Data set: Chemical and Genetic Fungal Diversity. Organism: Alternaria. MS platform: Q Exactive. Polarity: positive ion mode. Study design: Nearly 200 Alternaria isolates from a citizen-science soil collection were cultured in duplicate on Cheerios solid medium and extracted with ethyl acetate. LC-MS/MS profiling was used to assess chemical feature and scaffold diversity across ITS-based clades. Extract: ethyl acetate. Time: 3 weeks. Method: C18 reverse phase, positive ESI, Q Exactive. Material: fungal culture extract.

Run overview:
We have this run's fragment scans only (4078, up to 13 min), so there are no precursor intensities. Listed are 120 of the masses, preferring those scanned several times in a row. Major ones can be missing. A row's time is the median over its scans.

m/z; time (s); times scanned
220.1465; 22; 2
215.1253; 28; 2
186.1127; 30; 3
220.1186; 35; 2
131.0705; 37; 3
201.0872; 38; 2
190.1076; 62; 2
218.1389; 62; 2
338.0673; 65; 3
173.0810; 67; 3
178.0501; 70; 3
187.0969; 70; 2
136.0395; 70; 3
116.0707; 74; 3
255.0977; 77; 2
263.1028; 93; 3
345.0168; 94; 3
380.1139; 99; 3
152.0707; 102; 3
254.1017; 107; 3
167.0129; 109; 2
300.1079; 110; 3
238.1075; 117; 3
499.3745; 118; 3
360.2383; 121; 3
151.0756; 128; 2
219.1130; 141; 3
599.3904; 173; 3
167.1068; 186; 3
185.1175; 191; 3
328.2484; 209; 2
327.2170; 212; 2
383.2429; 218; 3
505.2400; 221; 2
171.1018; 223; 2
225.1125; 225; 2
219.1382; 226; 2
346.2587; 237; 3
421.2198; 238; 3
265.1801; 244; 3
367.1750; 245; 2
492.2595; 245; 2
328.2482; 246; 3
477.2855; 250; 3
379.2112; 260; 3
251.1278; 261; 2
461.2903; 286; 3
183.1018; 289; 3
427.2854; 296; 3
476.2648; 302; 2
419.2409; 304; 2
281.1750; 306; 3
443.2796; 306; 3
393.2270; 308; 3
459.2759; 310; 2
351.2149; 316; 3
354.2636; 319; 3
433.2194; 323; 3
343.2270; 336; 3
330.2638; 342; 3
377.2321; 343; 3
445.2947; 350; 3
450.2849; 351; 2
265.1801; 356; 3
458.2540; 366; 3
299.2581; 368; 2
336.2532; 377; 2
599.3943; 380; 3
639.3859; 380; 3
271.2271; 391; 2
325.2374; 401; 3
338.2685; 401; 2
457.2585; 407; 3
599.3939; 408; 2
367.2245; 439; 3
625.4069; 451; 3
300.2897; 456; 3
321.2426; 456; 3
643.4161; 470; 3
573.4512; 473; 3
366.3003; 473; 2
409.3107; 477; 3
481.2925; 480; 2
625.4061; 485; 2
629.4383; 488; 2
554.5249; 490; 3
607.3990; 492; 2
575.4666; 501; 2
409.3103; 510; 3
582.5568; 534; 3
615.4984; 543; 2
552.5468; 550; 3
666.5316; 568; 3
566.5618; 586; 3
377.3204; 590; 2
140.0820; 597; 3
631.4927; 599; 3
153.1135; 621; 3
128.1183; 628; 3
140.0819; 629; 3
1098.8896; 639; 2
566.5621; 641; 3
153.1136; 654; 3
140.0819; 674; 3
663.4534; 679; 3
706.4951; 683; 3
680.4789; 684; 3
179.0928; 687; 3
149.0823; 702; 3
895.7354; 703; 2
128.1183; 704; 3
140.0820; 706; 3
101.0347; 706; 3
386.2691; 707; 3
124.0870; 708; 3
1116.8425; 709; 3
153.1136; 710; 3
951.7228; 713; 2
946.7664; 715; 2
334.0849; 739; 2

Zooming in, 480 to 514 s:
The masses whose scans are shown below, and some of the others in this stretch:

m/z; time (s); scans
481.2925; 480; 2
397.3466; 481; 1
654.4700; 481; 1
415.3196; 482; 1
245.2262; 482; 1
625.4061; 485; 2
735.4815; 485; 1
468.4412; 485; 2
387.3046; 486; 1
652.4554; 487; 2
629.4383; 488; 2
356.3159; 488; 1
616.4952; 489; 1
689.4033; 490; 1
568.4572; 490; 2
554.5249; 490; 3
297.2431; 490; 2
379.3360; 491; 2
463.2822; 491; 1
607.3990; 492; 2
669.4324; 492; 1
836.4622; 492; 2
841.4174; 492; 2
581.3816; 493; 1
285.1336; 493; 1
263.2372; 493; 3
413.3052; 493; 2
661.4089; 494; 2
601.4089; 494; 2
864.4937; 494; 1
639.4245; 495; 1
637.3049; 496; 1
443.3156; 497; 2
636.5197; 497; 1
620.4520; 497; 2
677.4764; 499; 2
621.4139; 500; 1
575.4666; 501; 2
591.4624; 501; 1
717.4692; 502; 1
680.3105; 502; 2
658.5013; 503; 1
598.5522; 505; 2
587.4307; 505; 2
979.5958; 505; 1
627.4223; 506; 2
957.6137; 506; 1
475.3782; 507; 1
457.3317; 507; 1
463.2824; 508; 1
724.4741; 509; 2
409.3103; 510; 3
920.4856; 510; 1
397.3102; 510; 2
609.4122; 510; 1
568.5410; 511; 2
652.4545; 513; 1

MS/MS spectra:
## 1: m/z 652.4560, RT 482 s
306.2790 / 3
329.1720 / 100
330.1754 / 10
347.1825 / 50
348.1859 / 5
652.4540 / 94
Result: Formula candidates: C33H67NO9P+, score 0.43. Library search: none.

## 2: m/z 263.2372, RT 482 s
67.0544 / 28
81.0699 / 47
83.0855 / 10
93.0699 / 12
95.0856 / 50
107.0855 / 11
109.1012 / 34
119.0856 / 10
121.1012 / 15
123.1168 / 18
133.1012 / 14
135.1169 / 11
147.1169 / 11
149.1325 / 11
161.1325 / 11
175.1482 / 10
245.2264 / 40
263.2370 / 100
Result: Composition C18H31O+; not identified further. Likely class: Fatty Acyls.
Assigned peaks: 67.0544: C5H7+ loss of C13H24O; 81.0699: C6H9+ loss of C12H22O; 83.0855: C6H11+ loss of C12H20O; 93.0699: C7H9+ loss of C11H22O; 95.0856: C7H11+ loss of C11H20O; 107.0855: C8H11+ loss of C10H20O; 109.1012: C8H13+ loss of C10H18O; 119.0856: C9H11+ loss of C9H20O; 123.1168: C9H15+ loss of C9H16O; 135.1169: C10H15+ loss of C8H16O; 147.1169: C11H15+ loss of C7H16O; 149.1325: C11H17+ loss of C7H14O; 161.1325: C12H17+ loss of C6H14O; 175.1482: C13H19+ loss of C5H12O; 245.2264: C18H29+ loss of H2O; 263.2370: precursor

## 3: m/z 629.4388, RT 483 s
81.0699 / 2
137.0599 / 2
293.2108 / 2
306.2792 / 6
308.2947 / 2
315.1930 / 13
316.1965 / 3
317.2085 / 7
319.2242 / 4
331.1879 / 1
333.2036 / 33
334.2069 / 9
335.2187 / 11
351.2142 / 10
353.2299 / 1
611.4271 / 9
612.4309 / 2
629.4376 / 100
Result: Tentative composition C36H62NaO7+.
Assigned peaks: 81.0699: C6H9+; 137.0599: C8H9O2+; 293.2108: C18H29O3+; 315.1930: C18H28NaO3+; 317.2085: C18H30NaO3+; 319.2242: C18H32NaO3+; 331.1879: C18H28NaO4+; 333.2036: C18H30NaO4+; 335.2187: C18H32NaO4+; 351.2142: C18H32NaO5+; 353.2299: C18H34NaO5+; 611.4271: C36H60NaO6+ loss of H2O; 629.4376: precursor

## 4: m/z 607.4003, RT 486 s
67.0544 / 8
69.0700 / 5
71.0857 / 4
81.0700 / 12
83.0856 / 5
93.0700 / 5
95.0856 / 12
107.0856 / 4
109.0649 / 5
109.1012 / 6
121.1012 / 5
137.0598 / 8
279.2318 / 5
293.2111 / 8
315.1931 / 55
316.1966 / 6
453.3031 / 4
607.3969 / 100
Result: Small ions: 137.0598 C8H9O2+, 109.1012 C8H13+, 109.0649 C7H9O+, 107.0856 C8H11+, 95.0856 C7H11+, 93.0700 C7H9+, 83.0856 C6H11+, 81.0700 C6H9+, 71.0857 C5H11+, 69.0700 C5H9+, 67.0544 C5H7+. No formula scored well. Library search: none.

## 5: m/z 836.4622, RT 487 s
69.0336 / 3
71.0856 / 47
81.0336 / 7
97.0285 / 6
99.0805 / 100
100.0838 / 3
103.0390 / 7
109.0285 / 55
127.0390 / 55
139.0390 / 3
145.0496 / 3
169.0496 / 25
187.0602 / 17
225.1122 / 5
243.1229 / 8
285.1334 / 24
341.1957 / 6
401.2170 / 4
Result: Small ions: 169.0496 C8H9O4+, 127.0390 C6H7O3+, 109.0285 C6H5O2+, 103.0390 C4H7O3+, 99.0805 C6H11O+, 97.0285 C5H5O2+, 81.0336 C5H5O+, 71.0856 C5H11+. No formula scored well. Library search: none.

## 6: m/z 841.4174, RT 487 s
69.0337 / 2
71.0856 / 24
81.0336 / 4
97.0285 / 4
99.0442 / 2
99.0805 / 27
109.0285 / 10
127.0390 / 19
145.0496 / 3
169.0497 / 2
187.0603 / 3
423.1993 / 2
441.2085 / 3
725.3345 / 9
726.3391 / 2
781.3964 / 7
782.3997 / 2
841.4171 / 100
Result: Tentative composition C40H66NaO17+.
Assigned peaks: 69.0337: C4H5O+; 71.0856: C5H11+; 81.0336: C5H5O+; 97.0285: C5H5O2+; 99.0442: C5H7O2+; 99.0805: C6H11O+; 109.0285: C6H5O2+; 127.0390: C6H7O3+; 145.0496: C6H9O4+; 169.0497: C8H9O4+; 187.0603: C8H11O5+; 423.1993: C20H32NaO8+; 441.2085: C20H34NaO9+; 725.3345: C34H54NaO15+ loss of C6H12O2; 781.3964: C38H62NaO15+ loss of C2H4O2; 841.4171: precursor

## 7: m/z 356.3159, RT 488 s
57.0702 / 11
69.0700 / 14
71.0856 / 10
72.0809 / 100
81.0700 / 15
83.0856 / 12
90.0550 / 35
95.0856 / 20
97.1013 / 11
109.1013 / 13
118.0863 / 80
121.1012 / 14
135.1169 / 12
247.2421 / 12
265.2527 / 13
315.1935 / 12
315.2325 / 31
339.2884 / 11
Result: Composition C21H42NO3+; not identified further.
Assigned peaks: 57.0702: C4H9+; 69.0700: C5H9+; 71.0856: C5H11+; 72.0809: C4H10N+; 81.0700: C6H9+; 83.0856: C6H11+; 90.0550: C3H8NO2+; 95.0856: C7H11+; 97.1013: C7H13+; 109.1013: C8H13+; 118.0863: C5H12NO2+; 135.1169: C10H15+; 247.2421: C18H31+; 265.2527: C18H33O+ loss of C3H9NO2; 339.2884: C21H39O3+ loss of NH3

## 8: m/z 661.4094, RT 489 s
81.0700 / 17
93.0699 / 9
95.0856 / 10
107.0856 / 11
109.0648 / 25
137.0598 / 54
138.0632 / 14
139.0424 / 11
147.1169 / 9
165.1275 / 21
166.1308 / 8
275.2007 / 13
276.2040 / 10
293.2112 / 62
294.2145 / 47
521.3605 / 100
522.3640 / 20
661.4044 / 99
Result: Tentative composition C39H58NaO7+. This scan alone may not settle the call.
Assigned peaks: 81.0700: C6H9+; 93.0699: C7H9+; 95.0856: C7H11+; 107.0856: C8H11+; 109.0648: C7H9O+; 137.0598: C8H9O2+; 147.1169: C11H15+; 165.1275: C11H17O+; 275.2007: C18H27O2+; 293.2112: C18H29O3+; 521.3605: C32H50NaO4+ loss of C7H8O3; 661.4044: precursor

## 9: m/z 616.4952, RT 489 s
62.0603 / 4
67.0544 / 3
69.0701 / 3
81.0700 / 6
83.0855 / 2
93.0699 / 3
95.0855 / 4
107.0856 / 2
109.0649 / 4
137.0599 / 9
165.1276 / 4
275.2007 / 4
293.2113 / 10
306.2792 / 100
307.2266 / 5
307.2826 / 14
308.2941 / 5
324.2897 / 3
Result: Formula candidates: C38H66NO5+, score 0.55. The first would be C38H62O5 as [M+NH4]+. If C38H66NO5+: peaks explained: 308.2941 C20H38NO+, 307.2266 C19H31O3+, 306.2792 C20H36NO+, 293.2113 C18H29O3+, 165.1276 C11H17O+, 137.0599 C8H9O2+, 95.0855 C7H11+, 81.0700 C6H9+. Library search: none.

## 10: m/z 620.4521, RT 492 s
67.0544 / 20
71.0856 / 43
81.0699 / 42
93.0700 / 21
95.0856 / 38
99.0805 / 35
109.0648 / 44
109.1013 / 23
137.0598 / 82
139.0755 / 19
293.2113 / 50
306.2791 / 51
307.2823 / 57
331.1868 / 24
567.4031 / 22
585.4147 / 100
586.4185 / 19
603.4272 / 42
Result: Tentative composition C36H62NO7+.
Assigned peaks: 67.0544: C5H7+; 71.0856: C5H11+; 81.0699: C6H9+; 93.0700: C7H9+; 95.0856: C7H11+; 99.0805: C6H11O+; 109.0648: C7H9O+; 109.1013: C8H13+; 137.0598: C8H9O2+; 139.0755: C8H11O2+; 293.2113: C18H29O3+; 306.2791: C20H36NO+; 567.4031: C36H55O5+ loss of 2 H2O + NH3; 585.4147: C36H57O6+ loss of H2O + NH3; 603.4272: C36H59O7+ loss of NH3

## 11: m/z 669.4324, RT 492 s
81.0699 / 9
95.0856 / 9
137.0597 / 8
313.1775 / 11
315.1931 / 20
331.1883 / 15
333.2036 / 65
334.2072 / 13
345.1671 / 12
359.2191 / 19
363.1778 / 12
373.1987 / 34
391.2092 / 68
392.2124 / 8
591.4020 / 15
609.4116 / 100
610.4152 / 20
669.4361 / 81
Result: Tentative composition C38H62NaO8+. This scan alone may not settle the call.
Assigned peaks: 81.0699: C6H9+; 95.0856: C7H11+; 137.0597: C8H9O2+; 313.1775: C18H26NaO3+; 315.1931: C18H28NaO3+; 331.1883: C18H28NaO4+; 333.2036: C18H30NaO4+; 345.1671: C18H26NaO5+; 359.2191: C20H32NaO4+; 363.1778: C18H28NaO6+; 373.1987: C20H30NaO5+; 391.2092: C20H32NaO6+; 591.4020: C36H56NaO5+ loss of C2H6O3; 609.4116: C36H58NaO6+ loss of C2H4O2; 669.4361: precursor

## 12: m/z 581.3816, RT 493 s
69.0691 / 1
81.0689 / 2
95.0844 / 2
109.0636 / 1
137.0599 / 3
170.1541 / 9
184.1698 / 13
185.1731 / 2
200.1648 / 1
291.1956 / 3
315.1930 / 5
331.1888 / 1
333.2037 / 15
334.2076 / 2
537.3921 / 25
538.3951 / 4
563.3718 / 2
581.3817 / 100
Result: Precursor loses CO2 to 537.3921. Small ions: 170.1541 C10H20NO+, 137.0599 C8H9O2+. No formula scored well. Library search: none.

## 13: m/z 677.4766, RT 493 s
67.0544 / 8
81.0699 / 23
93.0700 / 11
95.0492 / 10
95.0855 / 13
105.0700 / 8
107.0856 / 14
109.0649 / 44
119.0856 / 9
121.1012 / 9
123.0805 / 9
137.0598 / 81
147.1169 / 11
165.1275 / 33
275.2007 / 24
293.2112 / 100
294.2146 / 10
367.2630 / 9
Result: Formula candidates: C43H65O6+, score 0.75; C35H69N2O8S+, score 0.09. The first would be C43H64O6 as [M+H]+. If C43H65O6+: fragment formulas: 367.2630 C25H35O2+, 293.2112 C18H29O3+, 275.2007 C18H27O2+, 165.1275 C11H17O+, 147.1169 C11H15+, 137.0598 C8H9O2+, 123.0805 C8H11O+, 119.0856 C9H11+, 109.0649 C7H9O+, 107.0856 C8H11+, 105.0700 C8H9+, 95.0855 C7H11+, 95.0492 C6H7O+, 93.0700 C7H9+, 81.0699 C6H9+, 67.0544 C5H7+. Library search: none.

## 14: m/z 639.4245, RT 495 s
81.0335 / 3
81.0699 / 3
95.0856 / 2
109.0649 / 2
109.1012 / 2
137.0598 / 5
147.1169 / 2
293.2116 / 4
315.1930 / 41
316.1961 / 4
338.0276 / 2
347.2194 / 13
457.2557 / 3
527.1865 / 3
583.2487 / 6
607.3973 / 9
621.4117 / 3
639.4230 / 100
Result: C37H60NaO7+; most likely C37H60O7 as [M+Na]+. No structure assigned.
Assigned peaks: 81.0335: C5H5O+; 81.0699: C6H9+; 95.0856: C7H11+; 109.0649: C7H9O+; 109.1012: C8H13+; 137.0598: C8H9O2+; 147.1169: C11H15+; 293.2116: C18H29O3+; 315.1930: C18H28NaO3+; 347.2194: C19H32NaO4+; 457.2557: C25H38NaO6+ loss of C12H22O; 607.3973: C36H56NaO6+ loss of CH4O; 621.4117: C37H58NaO6+ loss of H2O; 639.4230: precursor

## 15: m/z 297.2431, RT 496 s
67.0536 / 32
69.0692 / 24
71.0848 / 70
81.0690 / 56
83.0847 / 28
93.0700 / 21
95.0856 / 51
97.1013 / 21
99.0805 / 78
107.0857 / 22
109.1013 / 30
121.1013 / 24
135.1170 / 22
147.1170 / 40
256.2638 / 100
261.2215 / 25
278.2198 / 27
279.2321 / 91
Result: Composition C18H33O3+; not identified further.
Assigned peaks: 67.0536: C5H7+; 69.0692: C5H9+; 71.0848: C5H11+; 81.0690: C6H9+; 83.0847: C6H11+; 93.0700: C7H9+; 95.0856: C7H11+; 97.1013: C7H13+; 99.0805: C6H11O+ loss of C12H22O2; 107.0857: C8H11+ loss of C10H22O3; 109.1013: C8H13+ loss of C10H20O3; 135.1170: C10H15+ loss of C8H18O3; 147.1170: C11H15+; 261.2215: C18H29O+ loss of 2 H2O; 279.2321: C18H31O2+ loss of H2O

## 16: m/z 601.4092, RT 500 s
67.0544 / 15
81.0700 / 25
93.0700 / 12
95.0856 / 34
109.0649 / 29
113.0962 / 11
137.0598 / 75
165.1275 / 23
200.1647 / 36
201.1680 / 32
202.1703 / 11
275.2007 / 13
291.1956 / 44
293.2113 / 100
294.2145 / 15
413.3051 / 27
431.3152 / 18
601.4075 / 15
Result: Tentative composition C36H57O7+.
Assigned peaks: 67.0544: C5H7+; 81.0700: C6H9+; 93.0700: C7H9+; 95.0856: C7H11+; 109.0649: C7H9O+; 113.0962: C7H13O+; 137.0598: C8H9O2+; 165.1275: C11H17O+; 275.2007: C18H27O2+; 291.1956: C18H27O3+; 293.2113: C18H29O3+; 413.3051: C27H41O3+ loss of C9H16O4; 431.3152: C27H43O4+ loss of C9H14O3; 601.4075: precursor

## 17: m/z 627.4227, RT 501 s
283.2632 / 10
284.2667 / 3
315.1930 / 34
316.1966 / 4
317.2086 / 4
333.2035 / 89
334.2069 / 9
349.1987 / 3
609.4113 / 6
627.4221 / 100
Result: Formula candidates: C34H63N2O4S2+, score 0.08. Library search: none.

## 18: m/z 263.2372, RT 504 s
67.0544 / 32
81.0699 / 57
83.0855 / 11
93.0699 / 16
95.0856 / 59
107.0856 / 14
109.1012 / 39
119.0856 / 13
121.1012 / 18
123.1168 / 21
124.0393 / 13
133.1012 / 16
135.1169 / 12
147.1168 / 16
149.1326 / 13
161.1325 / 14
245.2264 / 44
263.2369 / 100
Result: Composition C18H31O+; not identified further. Likely class: Fatty Acyls.
Assigned peaks: 67.0544: C5H7+ loss of C13H24O; 81.0699: C6H9+ loss of C12H22O; 83.0855: C6H11+ loss of C12H20O; 93.0699: C7H9+ loss of C11H22O; 95.0856: C7H11+ loss of C11H20O; 107.0856: C8H11+ loss of C10H20O; 109.1012: C8H13+ loss of C10H18O; 119.0856: C9H11+ loss of C9H20O; 123.1168: C9H15+ loss of C9H16O; 135.1169: C10H15+ loss of C8H16O; 147.1168: C11H15+ loss of C7H16O; 149.1326: C11H17+ loss of C7H14O; 161.1325: C12H17+ loss of C6H14O; 245.2264: C18H29+ loss of H2O; 263.2369: precursor

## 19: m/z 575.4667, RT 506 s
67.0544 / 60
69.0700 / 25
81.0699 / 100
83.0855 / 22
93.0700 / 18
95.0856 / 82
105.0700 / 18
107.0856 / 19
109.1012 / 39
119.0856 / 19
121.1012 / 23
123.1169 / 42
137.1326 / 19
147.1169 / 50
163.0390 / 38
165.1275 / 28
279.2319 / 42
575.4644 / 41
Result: Tentative composition C36H63O5+.
Assigned peaks: 67.0544: C5H7+; 69.0700: C5H9+; 81.0699: C6H9+; 83.0855: C6H11+; 93.0700: C7H9+; 95.0856: C7H11+; 105.0700: C8H9+; 107.0856: C8H11+; 109.1012: C8H13+; 119.0856: C9H11+; 123.1169: C9H15+; 137.1326: C10H17+; 147.1169: C11H15+; 163.0390: C9H7O3+; 165.1275: C11H17O+; 279.2319: C18H31O2+; 575.4644: precursor

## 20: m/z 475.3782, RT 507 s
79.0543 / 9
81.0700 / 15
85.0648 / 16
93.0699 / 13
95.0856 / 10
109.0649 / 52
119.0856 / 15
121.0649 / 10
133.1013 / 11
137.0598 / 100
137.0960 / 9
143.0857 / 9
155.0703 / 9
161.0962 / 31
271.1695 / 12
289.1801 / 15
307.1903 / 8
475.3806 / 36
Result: Tentative composition C30H51O4+.
Assigned peaks: 79.0543: C6H7+; 81.0700: C6H9+; 85.0648: C5H9O+; 93.0699: C7H9+; 95.0856: C7H11+; 109.0649: C7H9O+; 119.0856: C9H11+; 121.0649: C8H9O+; 137.0598: C8H9O2+; 137.0960: C9H13O+; 143.0857: C11H11+; 155.0703: C8H11O3+; 161.0962: C11H13O+; 289.1801: C18H25O3+ loss of C12H26O; 307.1903: C18H27O4+ loss of C12H24; 475.3806: precursor

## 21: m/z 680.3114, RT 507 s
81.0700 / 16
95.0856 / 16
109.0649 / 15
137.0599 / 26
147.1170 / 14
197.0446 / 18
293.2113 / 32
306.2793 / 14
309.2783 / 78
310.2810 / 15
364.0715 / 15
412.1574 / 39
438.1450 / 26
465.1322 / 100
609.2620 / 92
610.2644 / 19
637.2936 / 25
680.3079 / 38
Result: Formula candidates: C30H50NO16+, score 0.52. If C30H50NO16+: assigned ions: 438.1450 C13H28NO15+, 364.0715 C9H18NO14+, 309.2783 C20H37O2+, 306.2793 C20H36NO+, 293.2113 C18H29O3+, 197.0446 C9H9O5+, 147.1170 C11H15+, 137.0599 C8H9O2+, 109.0649 C7H9O+, 95.0856 C7H11+, 81.0700 C6H9+. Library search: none.

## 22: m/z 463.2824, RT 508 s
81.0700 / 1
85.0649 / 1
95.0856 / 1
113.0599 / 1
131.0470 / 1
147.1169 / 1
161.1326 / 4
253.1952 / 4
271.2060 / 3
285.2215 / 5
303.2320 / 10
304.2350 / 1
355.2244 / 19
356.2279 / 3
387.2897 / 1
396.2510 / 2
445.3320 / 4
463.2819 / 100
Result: C28H40NaO4+; most likely C28H40O4 as [M+Na]+. No structure assigned.
Assigned peaks: 81.0700: C6H9+; 85.0649: C5H9O+; 95.0856: C7H11+; 113.0599: C6H9O2+; 131.0470: C7H8NaO+; 147.1169: C11H15+; 161.1326: C12H17+; 253.1952: C19H25+; 271.2060: C19H27O+ loss of C9H13NaO3; 285.2215: C20H29O+ loss of C8H11NaO3; 303.2320: C20H31O2+ loss of C8H9NaO2; 355.2244: C21H32NaO3+ loss of C7H8O; 387.2897: C25H39O3+ loss of C3HNaO; 463.2819: precursor
Candidates for C28H40O4 [M+Na]+, with the chance of each: Jiangxienone, CC(C)C(C)C=CC(C)C1CCC2C(=CC(=O)OC3(C)CCC=CC3=O)C(=O)CCC21C, p=0.43; not listed, p=0.57

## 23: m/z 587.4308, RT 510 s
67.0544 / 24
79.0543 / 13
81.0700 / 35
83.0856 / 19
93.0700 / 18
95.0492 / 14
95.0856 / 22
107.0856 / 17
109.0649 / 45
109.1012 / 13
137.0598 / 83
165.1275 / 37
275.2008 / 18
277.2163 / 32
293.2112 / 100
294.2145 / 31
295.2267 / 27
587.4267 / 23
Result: Tentative composition C36H59O6+.
Assigned peaks: 67.0544: C5H7+; 79.0543: C6H7+; 81.0700: C6H9+; 83.0856: C6H11+; 93.0700: C7H9+; 95.0492: C6H7O+; 95.0856: C7H11+; 107.0856: C8H11+; 109.0649: C7H9O+; 109.1012: C8H13+; 137.0598: C8H9O2+; 165.1275: C11H17O+; 275.2008: C18H27O2+; 277.2163: C18H29O2+; 293.2112: C18H29O3+; 295.2267: C18H31O3+; 587.4267: precursor

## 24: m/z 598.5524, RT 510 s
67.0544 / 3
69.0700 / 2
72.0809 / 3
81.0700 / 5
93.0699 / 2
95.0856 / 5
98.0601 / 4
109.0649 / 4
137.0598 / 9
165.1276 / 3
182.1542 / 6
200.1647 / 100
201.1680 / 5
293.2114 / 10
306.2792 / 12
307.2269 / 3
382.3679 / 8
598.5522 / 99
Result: Tentative composition C35H72N3O4+.
Assigned peaks: 81.0700: C6H9+; 95.0856: C7H11+; 109.0649: C7H9O+; 137.0598: C8H9O2+; 182.1542: C11H20NO+; 200.1647: C11H22NO2+; 293.2114: C18H29O3+; 306.2792: C20H36NO+; 382.3679: C24H48NO2+; 598.5522: precursor

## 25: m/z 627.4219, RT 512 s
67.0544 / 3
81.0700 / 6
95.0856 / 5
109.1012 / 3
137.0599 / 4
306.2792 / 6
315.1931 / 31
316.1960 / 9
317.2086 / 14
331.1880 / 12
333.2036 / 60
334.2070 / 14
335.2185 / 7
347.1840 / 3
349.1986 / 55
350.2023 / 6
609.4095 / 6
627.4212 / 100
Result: Tentative composition C36H60NaO7+.
Assigned peaks: 67.0544: C5H7+; 81.0700: C6H9+; 95.0856: C7H11+; 109.1012: C8H13+; 137.0599: C8H9O2+; 315.1931: C18H28NaO3+; 317.2086: C18H30NaO3+; 331.1880: C18H28NaO4+; 333.2036: C18H30NaO4+; 335.2185: C18H32NaO4+; 347.1840: C18H28NaO5+; 349.1986: C18H30NaO5+; 627.4212: precursor

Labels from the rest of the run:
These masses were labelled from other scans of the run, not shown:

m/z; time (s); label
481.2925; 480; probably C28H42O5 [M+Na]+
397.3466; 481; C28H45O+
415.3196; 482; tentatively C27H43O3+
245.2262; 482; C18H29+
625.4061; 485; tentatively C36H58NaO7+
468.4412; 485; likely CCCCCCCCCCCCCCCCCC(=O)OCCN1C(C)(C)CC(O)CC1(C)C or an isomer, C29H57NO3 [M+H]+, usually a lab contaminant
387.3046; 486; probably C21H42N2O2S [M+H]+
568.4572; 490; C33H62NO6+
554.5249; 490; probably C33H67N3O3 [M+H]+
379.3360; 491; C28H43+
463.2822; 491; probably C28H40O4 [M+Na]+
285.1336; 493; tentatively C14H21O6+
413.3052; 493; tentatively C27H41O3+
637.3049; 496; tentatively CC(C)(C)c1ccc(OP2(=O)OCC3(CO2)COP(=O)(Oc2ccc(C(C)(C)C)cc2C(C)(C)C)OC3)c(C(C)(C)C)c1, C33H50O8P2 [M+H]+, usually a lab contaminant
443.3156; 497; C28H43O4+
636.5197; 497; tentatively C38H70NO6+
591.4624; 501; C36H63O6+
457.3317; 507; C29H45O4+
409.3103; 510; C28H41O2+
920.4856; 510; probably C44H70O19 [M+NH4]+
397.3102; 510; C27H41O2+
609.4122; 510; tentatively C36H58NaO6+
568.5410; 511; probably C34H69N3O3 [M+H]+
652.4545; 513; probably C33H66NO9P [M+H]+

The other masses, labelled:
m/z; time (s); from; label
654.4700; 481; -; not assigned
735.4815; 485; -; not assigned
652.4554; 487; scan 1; not assigned
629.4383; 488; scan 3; tentatively C36H62NaO7+
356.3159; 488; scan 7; C21H42NO3+
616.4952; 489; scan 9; not assigned
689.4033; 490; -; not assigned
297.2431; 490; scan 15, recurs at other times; C18H33O3+ (perhaps background, or a peak's tail)
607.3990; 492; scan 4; not assigned
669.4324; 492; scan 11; tentatively C38H62NaO8+
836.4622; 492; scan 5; not assigned
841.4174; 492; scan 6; tentatively C40H66NaO17+
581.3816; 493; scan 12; not assigned
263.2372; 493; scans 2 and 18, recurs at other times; C18H31O+ (perhaps background, or a peak's tail)
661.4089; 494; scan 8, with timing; tentatively C39H58NaO7+, though it may just be [M+2Na-H]+ of the molecule that gives 639.4245 (C37H60O7)
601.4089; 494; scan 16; tentatively C36H57O7+
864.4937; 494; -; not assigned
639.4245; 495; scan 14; probably C37H60O7 [M+Na]+
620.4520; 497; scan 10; tentatively C36H62NO7+
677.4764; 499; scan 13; not assigned
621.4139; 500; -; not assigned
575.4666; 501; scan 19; tentatively C36H63O5+
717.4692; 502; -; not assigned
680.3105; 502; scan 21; not assigned
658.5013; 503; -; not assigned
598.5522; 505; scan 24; tentatively C35H72N3O4+
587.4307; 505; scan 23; tentatively C36H59O6+
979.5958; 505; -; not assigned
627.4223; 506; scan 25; tentatively C36H60NaO7+
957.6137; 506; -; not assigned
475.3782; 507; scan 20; tentatively C30H51O4+
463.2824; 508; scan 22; probably C28H40O4 [M+Na]+
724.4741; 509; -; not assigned